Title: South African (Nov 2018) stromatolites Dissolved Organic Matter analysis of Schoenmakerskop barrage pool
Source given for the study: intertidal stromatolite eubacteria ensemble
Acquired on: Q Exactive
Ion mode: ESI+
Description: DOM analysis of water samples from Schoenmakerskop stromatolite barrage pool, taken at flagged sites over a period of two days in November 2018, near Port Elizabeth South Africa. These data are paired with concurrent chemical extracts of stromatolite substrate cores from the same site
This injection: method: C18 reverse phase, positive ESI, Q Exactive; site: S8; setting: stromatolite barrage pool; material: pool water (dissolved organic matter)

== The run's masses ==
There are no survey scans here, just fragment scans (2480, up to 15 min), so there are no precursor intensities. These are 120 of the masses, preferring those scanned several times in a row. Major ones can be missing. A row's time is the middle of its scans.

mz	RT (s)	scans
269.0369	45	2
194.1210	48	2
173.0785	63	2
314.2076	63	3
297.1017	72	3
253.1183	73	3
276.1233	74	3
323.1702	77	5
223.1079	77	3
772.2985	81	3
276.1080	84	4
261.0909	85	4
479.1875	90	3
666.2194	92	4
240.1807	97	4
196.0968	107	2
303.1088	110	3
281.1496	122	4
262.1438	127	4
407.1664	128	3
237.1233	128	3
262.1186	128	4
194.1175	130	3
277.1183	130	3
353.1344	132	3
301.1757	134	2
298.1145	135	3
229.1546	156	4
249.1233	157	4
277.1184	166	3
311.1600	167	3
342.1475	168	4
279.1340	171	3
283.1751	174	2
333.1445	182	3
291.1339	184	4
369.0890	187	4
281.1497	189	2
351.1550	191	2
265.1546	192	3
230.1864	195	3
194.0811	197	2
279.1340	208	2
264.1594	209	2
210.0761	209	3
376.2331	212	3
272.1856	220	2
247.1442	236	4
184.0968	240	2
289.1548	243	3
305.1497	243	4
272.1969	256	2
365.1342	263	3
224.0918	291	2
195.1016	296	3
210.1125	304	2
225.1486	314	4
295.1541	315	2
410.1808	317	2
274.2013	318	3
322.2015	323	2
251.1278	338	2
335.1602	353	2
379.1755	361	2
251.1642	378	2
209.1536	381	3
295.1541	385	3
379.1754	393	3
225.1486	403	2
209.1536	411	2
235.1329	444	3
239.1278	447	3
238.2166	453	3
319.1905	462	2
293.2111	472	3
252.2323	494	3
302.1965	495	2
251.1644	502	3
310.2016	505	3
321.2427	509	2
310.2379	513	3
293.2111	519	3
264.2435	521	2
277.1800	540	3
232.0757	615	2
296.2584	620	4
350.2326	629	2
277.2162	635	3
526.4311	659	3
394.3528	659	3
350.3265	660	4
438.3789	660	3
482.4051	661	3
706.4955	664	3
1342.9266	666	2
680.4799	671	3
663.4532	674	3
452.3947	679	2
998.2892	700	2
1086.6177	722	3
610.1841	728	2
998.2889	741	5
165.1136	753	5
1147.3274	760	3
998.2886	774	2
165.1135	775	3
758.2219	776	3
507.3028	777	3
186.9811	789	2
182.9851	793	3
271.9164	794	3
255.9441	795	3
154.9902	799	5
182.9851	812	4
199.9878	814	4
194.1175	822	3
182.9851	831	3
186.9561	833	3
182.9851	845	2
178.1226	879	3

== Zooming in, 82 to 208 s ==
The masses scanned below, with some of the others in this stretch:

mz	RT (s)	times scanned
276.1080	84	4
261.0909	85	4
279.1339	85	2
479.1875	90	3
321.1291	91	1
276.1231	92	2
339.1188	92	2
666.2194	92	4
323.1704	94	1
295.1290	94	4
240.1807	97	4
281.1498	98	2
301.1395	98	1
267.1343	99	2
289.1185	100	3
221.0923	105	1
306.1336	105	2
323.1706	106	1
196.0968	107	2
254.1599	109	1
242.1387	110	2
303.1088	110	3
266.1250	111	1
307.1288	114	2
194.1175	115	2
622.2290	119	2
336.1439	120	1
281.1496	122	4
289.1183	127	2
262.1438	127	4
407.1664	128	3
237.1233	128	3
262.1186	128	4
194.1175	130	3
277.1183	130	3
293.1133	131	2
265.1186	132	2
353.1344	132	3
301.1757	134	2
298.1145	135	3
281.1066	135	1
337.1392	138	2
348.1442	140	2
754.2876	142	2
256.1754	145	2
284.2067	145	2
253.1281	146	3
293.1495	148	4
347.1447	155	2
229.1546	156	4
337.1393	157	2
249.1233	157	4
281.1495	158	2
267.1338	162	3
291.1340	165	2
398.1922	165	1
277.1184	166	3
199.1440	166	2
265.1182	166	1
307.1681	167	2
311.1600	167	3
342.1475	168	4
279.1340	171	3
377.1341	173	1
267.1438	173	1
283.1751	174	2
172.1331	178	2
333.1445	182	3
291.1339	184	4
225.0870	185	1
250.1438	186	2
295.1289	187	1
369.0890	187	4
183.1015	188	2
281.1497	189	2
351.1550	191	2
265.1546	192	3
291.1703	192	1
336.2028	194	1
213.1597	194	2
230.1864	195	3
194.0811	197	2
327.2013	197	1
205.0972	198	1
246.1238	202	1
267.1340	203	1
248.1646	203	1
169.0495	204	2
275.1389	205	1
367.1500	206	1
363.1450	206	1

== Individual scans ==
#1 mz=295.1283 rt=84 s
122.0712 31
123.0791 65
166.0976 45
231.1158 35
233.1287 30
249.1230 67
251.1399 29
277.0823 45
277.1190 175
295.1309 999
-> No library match. No confident formula. Neutral losses: CH2O2 to 249.1230. Fragments with one fitting formula: 166.0976 C8H12N3O+, 122.0712 C6H8N3+.

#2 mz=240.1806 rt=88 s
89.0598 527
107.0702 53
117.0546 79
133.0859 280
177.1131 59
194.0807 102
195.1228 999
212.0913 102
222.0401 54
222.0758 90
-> [M+NH4]+ of C10H22O5; best candidate, uncertain: 3,6,9,12-Tetraoxatetradecan-1-ol, CCOCCOCCOCCOCCO. Class: Organooxygen compounds. A better scan would help confirm this.
Peaks:
89.0598 C4H9O2+
107.0702 C4H11O3+
117.0546 C5H9O3+
195.1228 C8H19O5+ (C2H7N lost)
Candidates for C10H22O5 [M+NH4]+, with the chance of each:
3,6,9,12-Tetraoxatetradecan-1-ol, CCOCCOCCOCCOCCO: 0.68
none of these: 0.32

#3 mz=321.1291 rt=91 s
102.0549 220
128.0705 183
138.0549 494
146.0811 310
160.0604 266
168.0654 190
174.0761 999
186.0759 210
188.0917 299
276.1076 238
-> Likely formula C12H20N2O8 ([M+H]+, ion C12H21N2O8+). Class: Carboxylic acids and derivatives.
Peaks:
102.0549 C4H8NO2+
128.0705 C6H10NO2+
138.0549 C7H8NO2+
146.0811 C6H12NO3+
160.0604 C6H10NO4+
168.0654 C8H10NO3+
174.0761 C7H12NO4+
186.0759 C8H12NO4+
188.0917 C8H14NO4+
276.1076 C11H18NO7+ (CH3NO lost)

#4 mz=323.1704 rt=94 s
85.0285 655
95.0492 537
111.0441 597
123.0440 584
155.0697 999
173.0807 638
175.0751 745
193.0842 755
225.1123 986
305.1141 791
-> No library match. No confident formula. Fragments with one fitting formula: 173.0807 C8H13O4+, 123.0440 C7H7O2+, 111.0441 C6H7O2+, 95.0492 C6H7O+, 85.0285 C4H5O2+.

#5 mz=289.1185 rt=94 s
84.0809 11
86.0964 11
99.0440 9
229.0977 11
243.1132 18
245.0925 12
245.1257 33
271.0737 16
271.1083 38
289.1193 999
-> [M+H]+ of C15H16N2O4; best candidate, uncertain: Apaziquone, Cn1c(C=CCO)c(CO)c2c1C(=O)C=C(N1CC1)C2=O.
Peaks:
84.0809 C5H10N+
86.0964 C5H12N+
99.0440 C5H7O2+
229.0977 C13H13N2O2+ (C2H4O2 lost)
243.1132 C14H15N2O2+ (CH2O2 lost)
245.0925 C13H13N2O3+ (C2H4O lost)
271.1083 C15H15N2O3+ (H2O lost)
289.1193 precursor
Candidates for C15H16N2O4 [M+H]+, with the chance of each:
Apaziquone, Cn1c(C=CCO)c(CO)c2c1C(=O)C=C(N1CC1)C2=O: 0.66
none of these: 0.34

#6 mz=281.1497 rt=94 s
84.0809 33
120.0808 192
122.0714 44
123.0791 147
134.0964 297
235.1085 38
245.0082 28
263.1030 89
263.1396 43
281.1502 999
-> Likely formula C14H20N2O4 ([M+H]+, ion C14H21N2O4+). Class: Carboxylic acids and derivatives.
Peaks:
84.0809 C5H10N+
120.0808 C8H10N+
134.0964 C9H12N+
235.1085 C12H15N2O3+ (C2H6O lost)
263.1396 C14H19N2O3+ (H2O lost)
281.1502 precursor
Candidates for C14H20N2O4 [M+H]+, with the chance of each:
CNC(Cc1ccccc1)C(=O)NC(C(=O)O)C(C)O: 0.13
2-[[4-(dimethylamino)phenyl]methylamino]pentanedioic acid, CN(C)c1ccc(CNC(CCC(=O)O)C(=O)O)cc1: 0.06
none of these: 0.81

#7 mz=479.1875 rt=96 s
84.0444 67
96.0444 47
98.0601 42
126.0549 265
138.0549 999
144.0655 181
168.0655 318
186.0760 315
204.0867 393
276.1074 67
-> Likely (NAG)(NAM)-None, CC(=O)NC1C(OC2C(CO)OC(O)C(NC(C)=O)C2OC(C)C(=O)O)OC(CO)C(O)C1O or a close isomer (C19H32N2O13, [M+H-H2O]+). Class: Organooxygen compounds.
Peaks:
84.0444 C4H6NO+
96.0444 C5H6NO+
98.0601 C5H8NO+
126.0549 C6H8NO2+
138.0549 C7H8NO2+
144.0655 C6H10NO3+
168.0655 C8H10NO3+
186.0760 C8H12NO4+
204.0867 C8H14NO5+
276.1074 C11H18NO7+
Candidates, with the chance of each:
(NAG)(NAM)-None, CC(=O)NC1C(OC2C(CO)OC(O)C(NC(C)=O)C2OC(C)C(=O)O)OC(CO)C(O)C1O as [M+H-H2O]+: 0.48
(NAG)(anNAM)-None, CC(=O)NC1C(OC2C3COC(O3)C(NC(C)=O)C2OC(C)C(=O)O)OC(CO)C(O)C1O as [M+H]+: 0.07
beta-MurNAc-(1->4)-GlcpNAc, CC(=O)NC1C(O)OC(CO)C(OC2OC(CO)C(O)C(OC(C)C(=O)O)C2NC(C)=O)C1O as [M+H-H2O]+: 0.07
CC(=O)NC1C(OC(=O)C(C)OC2C(O)C(CO)OC(O)C2NC(C)=O)OC(CO)C(O)C1O as [M+H-H2O]+: 0.03
none of these: 0.35

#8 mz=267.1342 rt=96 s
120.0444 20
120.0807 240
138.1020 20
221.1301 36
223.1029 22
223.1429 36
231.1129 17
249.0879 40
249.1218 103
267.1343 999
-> Likely formula C13H18N2O4 ([M+H]+, ion C13H19N2O4+).
Peaks:
120.0444 C7H6NO+
120.0807 C8H10N+
231.1129 C13H15N2O2+ (2 H2O lost)
267.1343 precursor

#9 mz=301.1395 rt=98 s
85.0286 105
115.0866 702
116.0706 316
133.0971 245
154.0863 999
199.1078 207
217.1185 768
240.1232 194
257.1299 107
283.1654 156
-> Likely formula C13H20N2O6 ([M+H]+, ion C13H21N2O6+).
Peaks:
85.0286 C4H5O2+
115.0866 C5H11N2O+
116.0706 C5H10NO2+
154.0863 C8H12NO2+
199.1078 C9H15N2O3+
217.1185 C9H17N2O4+ (C4H4O2 lost)
240.1232 C12H18NO4+ (CH3NO2 lost)

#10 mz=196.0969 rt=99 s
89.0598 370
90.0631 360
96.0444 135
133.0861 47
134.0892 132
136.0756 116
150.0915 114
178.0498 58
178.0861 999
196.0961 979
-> Likely formula C10H13NO3 ([M+H]+, ion C10H14NO3+).
Peaks:
89.0598 C4H9O2+
96.0444 C5H6NO+
136.0756 C8H10NO+ (C2H4O2 lost)
150.0915 C9H12NO+ (CH2O2 lost)
178.0861 C10H12NO2+ (H2O lost)
196.0961 precursor

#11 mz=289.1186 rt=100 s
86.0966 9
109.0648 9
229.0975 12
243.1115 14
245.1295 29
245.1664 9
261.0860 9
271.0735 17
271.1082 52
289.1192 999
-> Likely formula C15H16N2O4 ([M+H]+, ion C15H17N2O4+). A better scan would help confirm this.
Peaks:
86.0966 C5H12N+
109.0648 C7H9O+
229.0975 C13H13N2O2+ (C2H4O2 lost)
261.0860 C13H13N2O4+ (C2H4 lost)
271.1082 C15H15N2O3+ (H2O lost)
289.1192 precursor
Candidates for C15H16N2O4 [M+H]+, with the chance of each:
Apaziquone, Cn1c(C=CCO)c(CO)c2c1C(=O)C=C(N1CC1)C2=O: 0.22
COc1ccccc1-n1nccc1C1OCCC1C(=O)O: 0.03
none of these: 0.75

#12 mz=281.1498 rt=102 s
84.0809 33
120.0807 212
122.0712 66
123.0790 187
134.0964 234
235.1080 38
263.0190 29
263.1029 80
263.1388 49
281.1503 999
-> Likely formula C14H20N2O4 ([M+H]+, ion C14H21N2O4+). Class: Carboxylic acids and derivatives.
Peaks:
84.0809 C5H10N+
120.0807 C8H10N+
134.0964 C9H12N+
235.1080 C12H15N2O3+ (C2H6O lost)
263.1388 C14H19N2O3+ (H2O lost)
281.1503 precursor
Candidates for C14H20N2O4 [M+H]+, with the chance of each:
CNC(Cc1ccccc1)C(=O)NC(C(=O)O)C(C)O: 0.13
2-[[4-(dimethylamino)phenyl]methylamino]pentanedioic acid, CN(C)c1ccc(CNC(CCC(=O)O)C(=O)O)cc1: 0.06
none of these: 0.81

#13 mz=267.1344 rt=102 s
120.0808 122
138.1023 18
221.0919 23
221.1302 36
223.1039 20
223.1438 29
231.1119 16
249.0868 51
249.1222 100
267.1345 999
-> Likely formula C13H18N2O4 ([M+H]+, ion C13H19N2O4+).
Peaks:
120.0808 C8H10N+
221.0919 C11H13N2O3+ (C2H6O lost)
223.1438 C12H19N2O2+ (CO2 lost)
231.1119 C13H15N2O2+ (2 H2O lost)
267.1345 precursor

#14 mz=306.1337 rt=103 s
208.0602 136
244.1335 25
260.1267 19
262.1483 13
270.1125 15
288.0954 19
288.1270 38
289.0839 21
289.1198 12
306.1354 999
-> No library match. Tentative formulas, best first: C16H20NO5+ 0.91. Top candidate: [M+H]+ of C16H19NO5. If C16H20NO5+: assigned product ions: 270.1125 C16H16NO3+, 244.1335 C15H18NO2+, 208.0602 C10H10NO4+. Neutral losses: 2 H2O to 270.1125.

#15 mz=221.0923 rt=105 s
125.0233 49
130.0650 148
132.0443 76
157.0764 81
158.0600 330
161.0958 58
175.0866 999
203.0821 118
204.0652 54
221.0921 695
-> The ion is C11H13N2O3+.
Peaks:
125.0233 C6H5O3+ (C5H8N2 lost)
130.0650 C9H8N+ (C2H5NO3 lost)
132.0443 C8H6NO+ (C3H7NO2 lost)
157.0764 C10H9N2+ (CH2O2 + H2O lost)
158.0600 C10H8NO+ (CH5NO2 lost)
175.0866 C10H11N2O+ (CH2O2 lost)
203.0821 C11H11N2O2+ (H2O lost)
204.0652 C11H10NO3+ (NH3 lost)
221.0921 precursor

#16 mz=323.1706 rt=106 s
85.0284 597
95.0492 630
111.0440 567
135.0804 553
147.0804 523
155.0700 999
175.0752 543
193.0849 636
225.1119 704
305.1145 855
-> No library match. No confident formula. Fragments with one fitting formula: 111.0440 C6H7O2+, 95.0492 C6H7O+, 85.0284 C4H5O2+.

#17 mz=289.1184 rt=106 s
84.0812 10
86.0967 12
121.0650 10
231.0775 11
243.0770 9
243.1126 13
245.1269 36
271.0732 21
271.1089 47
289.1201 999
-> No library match. No confident formula. Neutral losses: CH2O2 to 243.1126, C2H6O to 243.0770. Fragments with one fitting formula: 121.0650 C8H9O+, 86.0967 C5H12N+, 84.0812 C5H10N+.

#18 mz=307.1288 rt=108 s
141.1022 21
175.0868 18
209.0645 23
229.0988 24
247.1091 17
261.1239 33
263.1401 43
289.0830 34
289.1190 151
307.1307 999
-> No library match. Tentative formulas, best first: C15H19N2O5+ 0.92. Top candidate: [M+H]+ of C15H18N2O5. If C15H19N2O5+: fragments: 289.1190 C15H17N2O4+, 261.1239 C14H17N2O3+, 175.0868 C10H11N2O+, 141.1022 C7H13N2O+. Neutral losses: H2O to 289.1190, CH2O2 to 261.1239, C5H8O4 to 175.0868.

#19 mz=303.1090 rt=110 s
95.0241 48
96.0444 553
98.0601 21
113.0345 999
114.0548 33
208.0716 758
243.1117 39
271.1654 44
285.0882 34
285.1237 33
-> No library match. Tentative formulas, best first: C14H15N4O4+ 0.65. Top candidate: [M+H]+ of C14H14N4O4. If C14H15N4O4+: peaks explained: 208.0716 C9H10N3O3+, 113.0345 C4H5N2O2+, 96.0444 C5H6NO+, 95.0241 C4H3N2O+.

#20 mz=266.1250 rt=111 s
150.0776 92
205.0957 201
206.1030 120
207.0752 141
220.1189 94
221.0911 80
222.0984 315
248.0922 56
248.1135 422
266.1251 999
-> Likely formula C11H15N5O3 ([M+H]+, ion C11H16N5O3+).
Peaks:
150.0776 C6H8N5+
205.0957 C9H11N5O+•
206.1030 C9H12N5O+ (C2H4O2 lost)
207.0752 C8H9N5O2+•
220.1189 C10H14N5O+ (CH2O2 lost)
222.0984 C9H12N5O2+ (C2H4O lost)
248.1135 C11H14N5O2+ (H2O lost)
266.1251 precursor
Candidates for C11H15N5O3 [M+H]+, with the chance of each:
CC(O)C(O)c1cnc2[nH]c(N(C)C)nc(=O)c2n1 (in silico): 0.16
none of these: 0.84

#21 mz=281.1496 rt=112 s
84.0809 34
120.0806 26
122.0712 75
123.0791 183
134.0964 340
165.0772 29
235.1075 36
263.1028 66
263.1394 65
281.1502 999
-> Likely formula C14H20N2O4 ([M+H]+, ion C14H21N2O4+). Class: Carboxylic acids and derivatives.
Peaks:
84.0809 C5H10N+
120.0806 C8H10N+
134.0964 C9H12N+
235.1075 C12H15N2O3+ (C2H6O lost)
263.1394 C14H19N2O3+ (H2O lost)
281.1502 precursor
Candidates for C14H20N2O4 [M+H]+, with the chance of each:
CNC(Cc1ccccc1)C(=O)NC(C(=O)O)C(C)O: 0.13
2-[[4-(dimethylamino)phenyl]methylamino]pentanedioic acid, CN(C)c1ccc(CNC(CCC(=O)O)C(=O)O)cc1: 0.06
none of these: 0.81

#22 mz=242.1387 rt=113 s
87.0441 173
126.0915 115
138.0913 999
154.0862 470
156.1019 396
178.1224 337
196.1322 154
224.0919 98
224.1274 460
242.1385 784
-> Likely formula C12H19NO4 ([M+H]+, ion C12H20NO4+).
Peaks:
87.0441 C4H7O2+
126.0915 C7H12NO+
138.0913 C8H12NO+
154.0862 C8H12NO2+ (C4H8O2 lost)
156.1019 C8H14NO2+ (C4H6O2 lost)
178.1224 C11H16NO+ (CH2O2 + H2O lost)
196.1322 C11H18NO2+ (CH2O2 lost)
224.1274 C12H18NO3+ (H2O lost)
242.1385 precursor

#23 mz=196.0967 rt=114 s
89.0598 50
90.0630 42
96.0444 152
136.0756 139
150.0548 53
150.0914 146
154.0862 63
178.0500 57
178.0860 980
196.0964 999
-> Likely formula C10H13NO3 ([M+H]+, ion C10H14NO3+).
Peaks:
89.0598 C4H9O2+
96.0444 C5H6NO+
136.0756 C8H10NO+ (C2H4O2 lost)
150.0548 C8H8NO2+ (C2H6O lost)
150.0914 C9H12NO+ (CH2O2 lost)
154.0862 C8H12NO2+ (C2H2O lost)
178.0860 C10H12NO2+ (H2O lost)
196.0964 precursor

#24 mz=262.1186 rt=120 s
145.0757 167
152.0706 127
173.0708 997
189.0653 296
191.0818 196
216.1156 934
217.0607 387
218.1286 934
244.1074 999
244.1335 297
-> Likely formula C13H15N3O3 ([M+H]+, ion C13H16N3O3+).
Peaks:
145.0757 C9H9N2+
152.0706 C8H10NO2+
173.0708 C10H9N2O+ (C3H7NO2 lost)
189.0653 C10H9N2O2+ (C3H7NO lost)
191.0818 C10H11N2O2+ (C3H5NO lost)
217.0607 C11H9N2O3+ (C2H7N lost)
218.1286 C12H16N3O+ (CO2 lost)
244.1074 C13H14N3O2+ (H2O lost)

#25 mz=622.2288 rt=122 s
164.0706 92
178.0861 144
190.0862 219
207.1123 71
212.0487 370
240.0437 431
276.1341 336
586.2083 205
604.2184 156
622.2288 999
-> Formula only (level 4): C30H35F3N3O6P, [M+H]+.
Peaks:
164.0706 C9H10NO2+
178.0861 C10H12NO2+
190.0862 C11H12NO2+
207.1123 C11H15N2O2+
586.2083 C30H32F3N3O4P+ (2 H2O lost)
604.2184 C30H34F3N3O5P+ (H2O lost)
622.2288 precursor

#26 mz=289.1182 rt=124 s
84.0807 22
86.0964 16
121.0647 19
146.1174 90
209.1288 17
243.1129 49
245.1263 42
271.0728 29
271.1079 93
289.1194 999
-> Tentative composition C15H17N2O4+.
Peaks:
84.0807 C5H10N+
86.0964 C5H12N+
121.0647 C8H9O+
243.1129 C14H15N2O2+ (CH2O2 lost)
271.1079 C15H15N2O3+ (H2O lost)
289.1194 precursor

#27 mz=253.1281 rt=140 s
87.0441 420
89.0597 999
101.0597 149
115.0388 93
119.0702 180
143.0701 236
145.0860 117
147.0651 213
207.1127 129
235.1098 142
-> The ion is C10H21O7+.
Peaks:
87.0441 C4H7O2+
89.0597 C4H9O2+
101.0597 C5H9O2+
115.0388 C5H7O3+
119.0702 C5H11O3+
143.0701 C7H11O3+
145.0860 C7H13O3+
147.0651 C6H11O4+

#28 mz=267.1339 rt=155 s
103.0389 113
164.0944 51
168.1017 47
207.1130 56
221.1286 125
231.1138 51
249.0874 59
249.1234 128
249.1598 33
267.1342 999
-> Tentative composition C13H19N2O4+.
Peaks:
103.0389 C4H7O3+
164.0944 C9H12N2O+•
168.1017 C9H14NO2+ (C4H5NO2 lost)
207.1130 C11H15N2O2+ (C2H4O2 lost)
221.1286 C12H17N2O2+ (CH2O2 lost)
249.1234 C13H17N2O3+ (H2O lost)
267.1342 precursor

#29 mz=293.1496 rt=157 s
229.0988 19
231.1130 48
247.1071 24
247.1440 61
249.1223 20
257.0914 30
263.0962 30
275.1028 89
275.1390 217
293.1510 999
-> The ion is C15H21N2O4+.
Peaks:
231.1130 C13H15N2O2+ (C2H6O2 lost)
247.1071 C13H15N2O3+ (C2H6O lost)
247.1440 C14H19N2O2+ (CH2O2 lost)
249.1223 C13H17N2O3+ (C2H4O lost)
275.1390 C15H19N2O3+ (H2O lost)
293.1510 precursor

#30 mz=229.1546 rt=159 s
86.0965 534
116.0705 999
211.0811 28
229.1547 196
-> Likely formula C11H20N2O3 ([M+H]+, ion C11H21N2O3+). Class: Carboxylic acids and derivatives.
Peaks:
86.0965 C5H12N+
116.0705 C5H10NO2+
229.1547 precursor
Candidates for C11H20N2O3 [M+H]+, with the chance of each:
Leucylproline, CC(C)CC(N)C(=O)N1CCCC1C(=O)O: 0.13
H-Ile-Pro-OH, CCC(C)C(N)C(=O)N1CCCC1C(=O)O: 0.11
none of these: 0.76

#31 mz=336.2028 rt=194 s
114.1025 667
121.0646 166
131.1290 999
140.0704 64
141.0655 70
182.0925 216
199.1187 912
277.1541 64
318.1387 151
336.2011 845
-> Likely formula C16H25N5O3 ([M+H]+, ion C16H26N5O3+).
Peaks:
114.1025 C5H12N3+
121.0646 C8H9O+
131.1290 C5H15N4+
140.0704 C7H10NO2+
141.0655 C6H9N2O2+
182.0925 C8H12N3O2+
199.1187 C8H15N4O2+
277.1541 C15H21N2O3+ (CH5N3 lost)
336.2011 precursor
Candidates for C16H25N5O3 [M+H]+, with the chance of each:
N=C(N)NCCCCNC(=O)CC(=O)NCCc1ccc(O)cc1 (in silico): 0.18
none of these: 0.82

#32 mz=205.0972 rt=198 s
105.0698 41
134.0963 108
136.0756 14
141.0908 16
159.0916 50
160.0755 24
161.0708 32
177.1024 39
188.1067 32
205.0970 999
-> The ion is C11H13N2O2+.
Peaks:
105.0698 C8H9+
134.0963 C9H12N+ (C2HNO2 lost)
136.0756 C8H10NO+ (C3H3NO lost)
159.0916 C10H11N2+ (CH2O2 lost)
160.0755 C10H10NO+ (CH3NO lost)
161.0708 C9H9N2O+ (C2H4O lost)
177.1024 C10H13N2O+ (CO lost)
205.0970 precursor

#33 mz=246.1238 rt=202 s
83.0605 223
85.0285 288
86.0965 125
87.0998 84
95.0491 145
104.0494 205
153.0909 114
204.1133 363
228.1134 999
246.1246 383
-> Formula C13H15N3O2, ion [M+H]+. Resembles 4-Acetamidoantipyrine (CC(=O)Nc1c(C)n(C)n(-c2ccccc2)c1=O) but not peak for peak; possibly an isomer. (Organoheterocyclic compounds > Azoles).
Peaks:
83.0605 C4H7N2+
104.0494 C7H6N+
204.1133 C11H14N3O+ (C2H2O lost)
228.1134 C13H14N3O+ (H2O lost)
246.1246 precursor

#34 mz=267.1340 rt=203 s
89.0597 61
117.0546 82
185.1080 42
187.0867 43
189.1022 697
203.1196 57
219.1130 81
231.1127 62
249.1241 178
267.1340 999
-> Likely formula C13H18N2O4 ([M+H]+, ion C13H19N2O4+).
Peaks:
89.0597 C4H9O2+
117.0546 C5H9O3+
185.1080 C12H13N2+
187.0867 C11H11N2O+
189.1022 C11H13N2O+ (C2H6O3 lost)
219.1130 C12H15N2O2+ (CH4O2 lost)
231.1127 C13H15N2O2+ (2 H2O lost)
249.1241 C13H17N2O3+ (H2O lost)
267.1340 precursor
Candidates for C13H18N2O4 [M+H]+, with the chance of each:
Cc1cc2nc(C(O)C(O)C(O)CO)[nH]c2cc1C (in silico): 0.08
OCC1ON=C2C1CCC21CCC2C1=NOC2CO: 0.07
none of these: 0.85

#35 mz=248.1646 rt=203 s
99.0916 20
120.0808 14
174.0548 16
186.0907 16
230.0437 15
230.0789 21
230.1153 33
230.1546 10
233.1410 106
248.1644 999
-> The ion is C15H22NO2+.
Peaks:
120.0808 C8H10N+
186.0907 C12H12NO+
230.1546 C15H20NO+ (H2O lost)
233.1410 C14H19NO2+•
248.1644 precursor

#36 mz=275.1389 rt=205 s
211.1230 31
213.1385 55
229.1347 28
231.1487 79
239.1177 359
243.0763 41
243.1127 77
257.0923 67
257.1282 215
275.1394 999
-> The ion is C15H19N2O3+.
Peaks:
211.1230 C14H15N2+ (CH2O2 + H2O lost)
213.1385 C14H17N2+ (CH2O3 lost)
231.1487 C14H19N2O+ (CO2 lost)
239.1177 C15H15N2O+ (2 H2O lost)
243.1127 C14H15N2O2+ (CH4O lost)
257.1282 C15H17N2O2+ (H2O lost)
275.1394 precursor

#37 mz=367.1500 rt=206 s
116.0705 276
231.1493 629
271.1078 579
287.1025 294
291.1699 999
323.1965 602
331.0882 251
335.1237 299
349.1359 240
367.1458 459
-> Likely formula C17H22N2O7 ([M+H]+, ion C17H23N2O7+).
Peaks:
116.0705 C5H10NO2+
231.1493 C14H19N2O+
271.1078 C15H15N2O3+
287.1025 C15H15N2O4+
335.1237 C16H19N2O6+ (CH4O lost)
367.1458 precursor

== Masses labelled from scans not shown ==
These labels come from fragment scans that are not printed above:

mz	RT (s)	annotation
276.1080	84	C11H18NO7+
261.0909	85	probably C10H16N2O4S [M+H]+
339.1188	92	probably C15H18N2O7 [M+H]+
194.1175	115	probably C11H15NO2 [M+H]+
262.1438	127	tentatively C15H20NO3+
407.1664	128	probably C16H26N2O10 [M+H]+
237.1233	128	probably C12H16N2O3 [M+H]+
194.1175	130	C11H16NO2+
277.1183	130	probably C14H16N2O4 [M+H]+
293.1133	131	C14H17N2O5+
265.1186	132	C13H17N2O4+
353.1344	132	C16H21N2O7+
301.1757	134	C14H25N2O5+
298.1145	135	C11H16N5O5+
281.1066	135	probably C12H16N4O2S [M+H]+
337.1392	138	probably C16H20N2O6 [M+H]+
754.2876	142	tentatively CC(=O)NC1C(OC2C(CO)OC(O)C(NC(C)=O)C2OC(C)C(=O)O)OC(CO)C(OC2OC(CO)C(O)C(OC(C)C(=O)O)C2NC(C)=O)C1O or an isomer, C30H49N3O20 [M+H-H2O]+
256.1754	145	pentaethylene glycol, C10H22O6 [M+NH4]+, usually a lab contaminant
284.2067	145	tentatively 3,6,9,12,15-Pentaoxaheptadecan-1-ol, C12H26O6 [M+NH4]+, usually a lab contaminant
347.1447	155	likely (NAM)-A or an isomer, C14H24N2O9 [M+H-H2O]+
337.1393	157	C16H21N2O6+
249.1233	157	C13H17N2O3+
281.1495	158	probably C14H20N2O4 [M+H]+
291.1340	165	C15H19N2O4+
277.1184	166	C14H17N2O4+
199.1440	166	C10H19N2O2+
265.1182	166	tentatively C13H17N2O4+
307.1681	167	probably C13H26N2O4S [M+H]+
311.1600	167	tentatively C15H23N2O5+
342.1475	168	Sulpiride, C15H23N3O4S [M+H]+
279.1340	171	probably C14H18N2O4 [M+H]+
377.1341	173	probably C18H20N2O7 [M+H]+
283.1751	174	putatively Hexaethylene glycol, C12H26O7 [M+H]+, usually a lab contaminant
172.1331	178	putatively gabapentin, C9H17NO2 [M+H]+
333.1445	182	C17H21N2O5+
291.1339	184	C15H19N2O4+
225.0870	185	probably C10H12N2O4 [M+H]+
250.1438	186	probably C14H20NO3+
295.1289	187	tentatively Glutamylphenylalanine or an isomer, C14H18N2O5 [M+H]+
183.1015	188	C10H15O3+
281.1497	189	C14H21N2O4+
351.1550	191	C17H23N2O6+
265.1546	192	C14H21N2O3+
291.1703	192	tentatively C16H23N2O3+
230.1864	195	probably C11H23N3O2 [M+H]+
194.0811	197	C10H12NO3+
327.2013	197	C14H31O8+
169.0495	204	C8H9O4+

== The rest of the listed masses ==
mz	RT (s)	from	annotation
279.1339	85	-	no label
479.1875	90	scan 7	likely (NAG)(NAM)-None or an isomer, C19H32N2O13 [M+H-H2O]+
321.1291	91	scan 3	probably C12H20N2O8 [M+H]+
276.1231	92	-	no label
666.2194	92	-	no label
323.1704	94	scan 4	no label
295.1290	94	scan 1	no label
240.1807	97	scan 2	tentatively 3,6,9,12-Tetraoxatetradecan-1-ol, C10H22O5 [M+NH4]+, usually a lab contaminant
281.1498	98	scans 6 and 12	probably C14H20N2O4 [M+H]+
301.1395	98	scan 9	probably C13H20N2O6 [M+H]+
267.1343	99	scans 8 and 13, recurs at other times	probably C13H18N2O4 [M+H]+ (perhaps background, or a peak's tail)
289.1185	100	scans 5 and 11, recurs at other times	tentatively Apaziquone, C15H16N2O4 [M+H]+ (perhaps background, or a peak's tail)
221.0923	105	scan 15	C11H13N2O3+
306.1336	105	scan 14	no label
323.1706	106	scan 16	no label
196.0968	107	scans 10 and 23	probably C10H13NO3 [M+H]+
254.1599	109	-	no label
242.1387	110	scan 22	probably C12H19NO4 [M+H]+
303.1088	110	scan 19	no label
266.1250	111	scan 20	probably C11H15N5O3 [M+H]+
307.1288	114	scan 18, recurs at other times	no label (perhaps background, or a peak's tail)
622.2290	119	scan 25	probably C30H35F3N3O6P [M+H]+
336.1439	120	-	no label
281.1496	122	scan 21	probably C14H20N2O4 [M+H]+
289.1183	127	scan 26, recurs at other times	tentatively C15H17N2O4+ (perhaps background, or a peak's tail)
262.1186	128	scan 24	probably C13H15N3O3 [M+H]+
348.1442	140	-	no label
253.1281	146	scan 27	C10H21O7+
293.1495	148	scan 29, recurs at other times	C15H21N2O4+ (perhaps background, or a peak's tail)
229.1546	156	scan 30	probably C11H20N2O3 [M+H]+
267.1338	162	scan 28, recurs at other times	tentatively C13H19N2O4+ (perhaps background, or a peak's tail)
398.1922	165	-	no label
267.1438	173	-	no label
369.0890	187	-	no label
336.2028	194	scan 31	probably C16H25N5O3 [M+H]+
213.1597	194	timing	probably [M+H-NH3]+ of the molecule that gives 230.1864 (C11H23N3O2)
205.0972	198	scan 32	C11H13N2O2+
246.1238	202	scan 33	tentatively 4-Acetamidoantipyrine or an isomer, C13H15N3O2 [M+H]+
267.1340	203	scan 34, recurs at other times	probably C13H18N2O4 [M+H]+ (perhaps background, or a peak's tail)
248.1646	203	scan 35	C15H22NO2+
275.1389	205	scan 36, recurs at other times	C15H19N2O3+ (perhaps background, or a peak's tail)
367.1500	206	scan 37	probably C17H22N2O7 [M+H]+
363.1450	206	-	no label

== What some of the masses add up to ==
- At 195 s, 2 masses probably come from one molecule, C11H23N3O2: 230.1864 [M+H]+ and 213.1597 [M+H-NH3]+.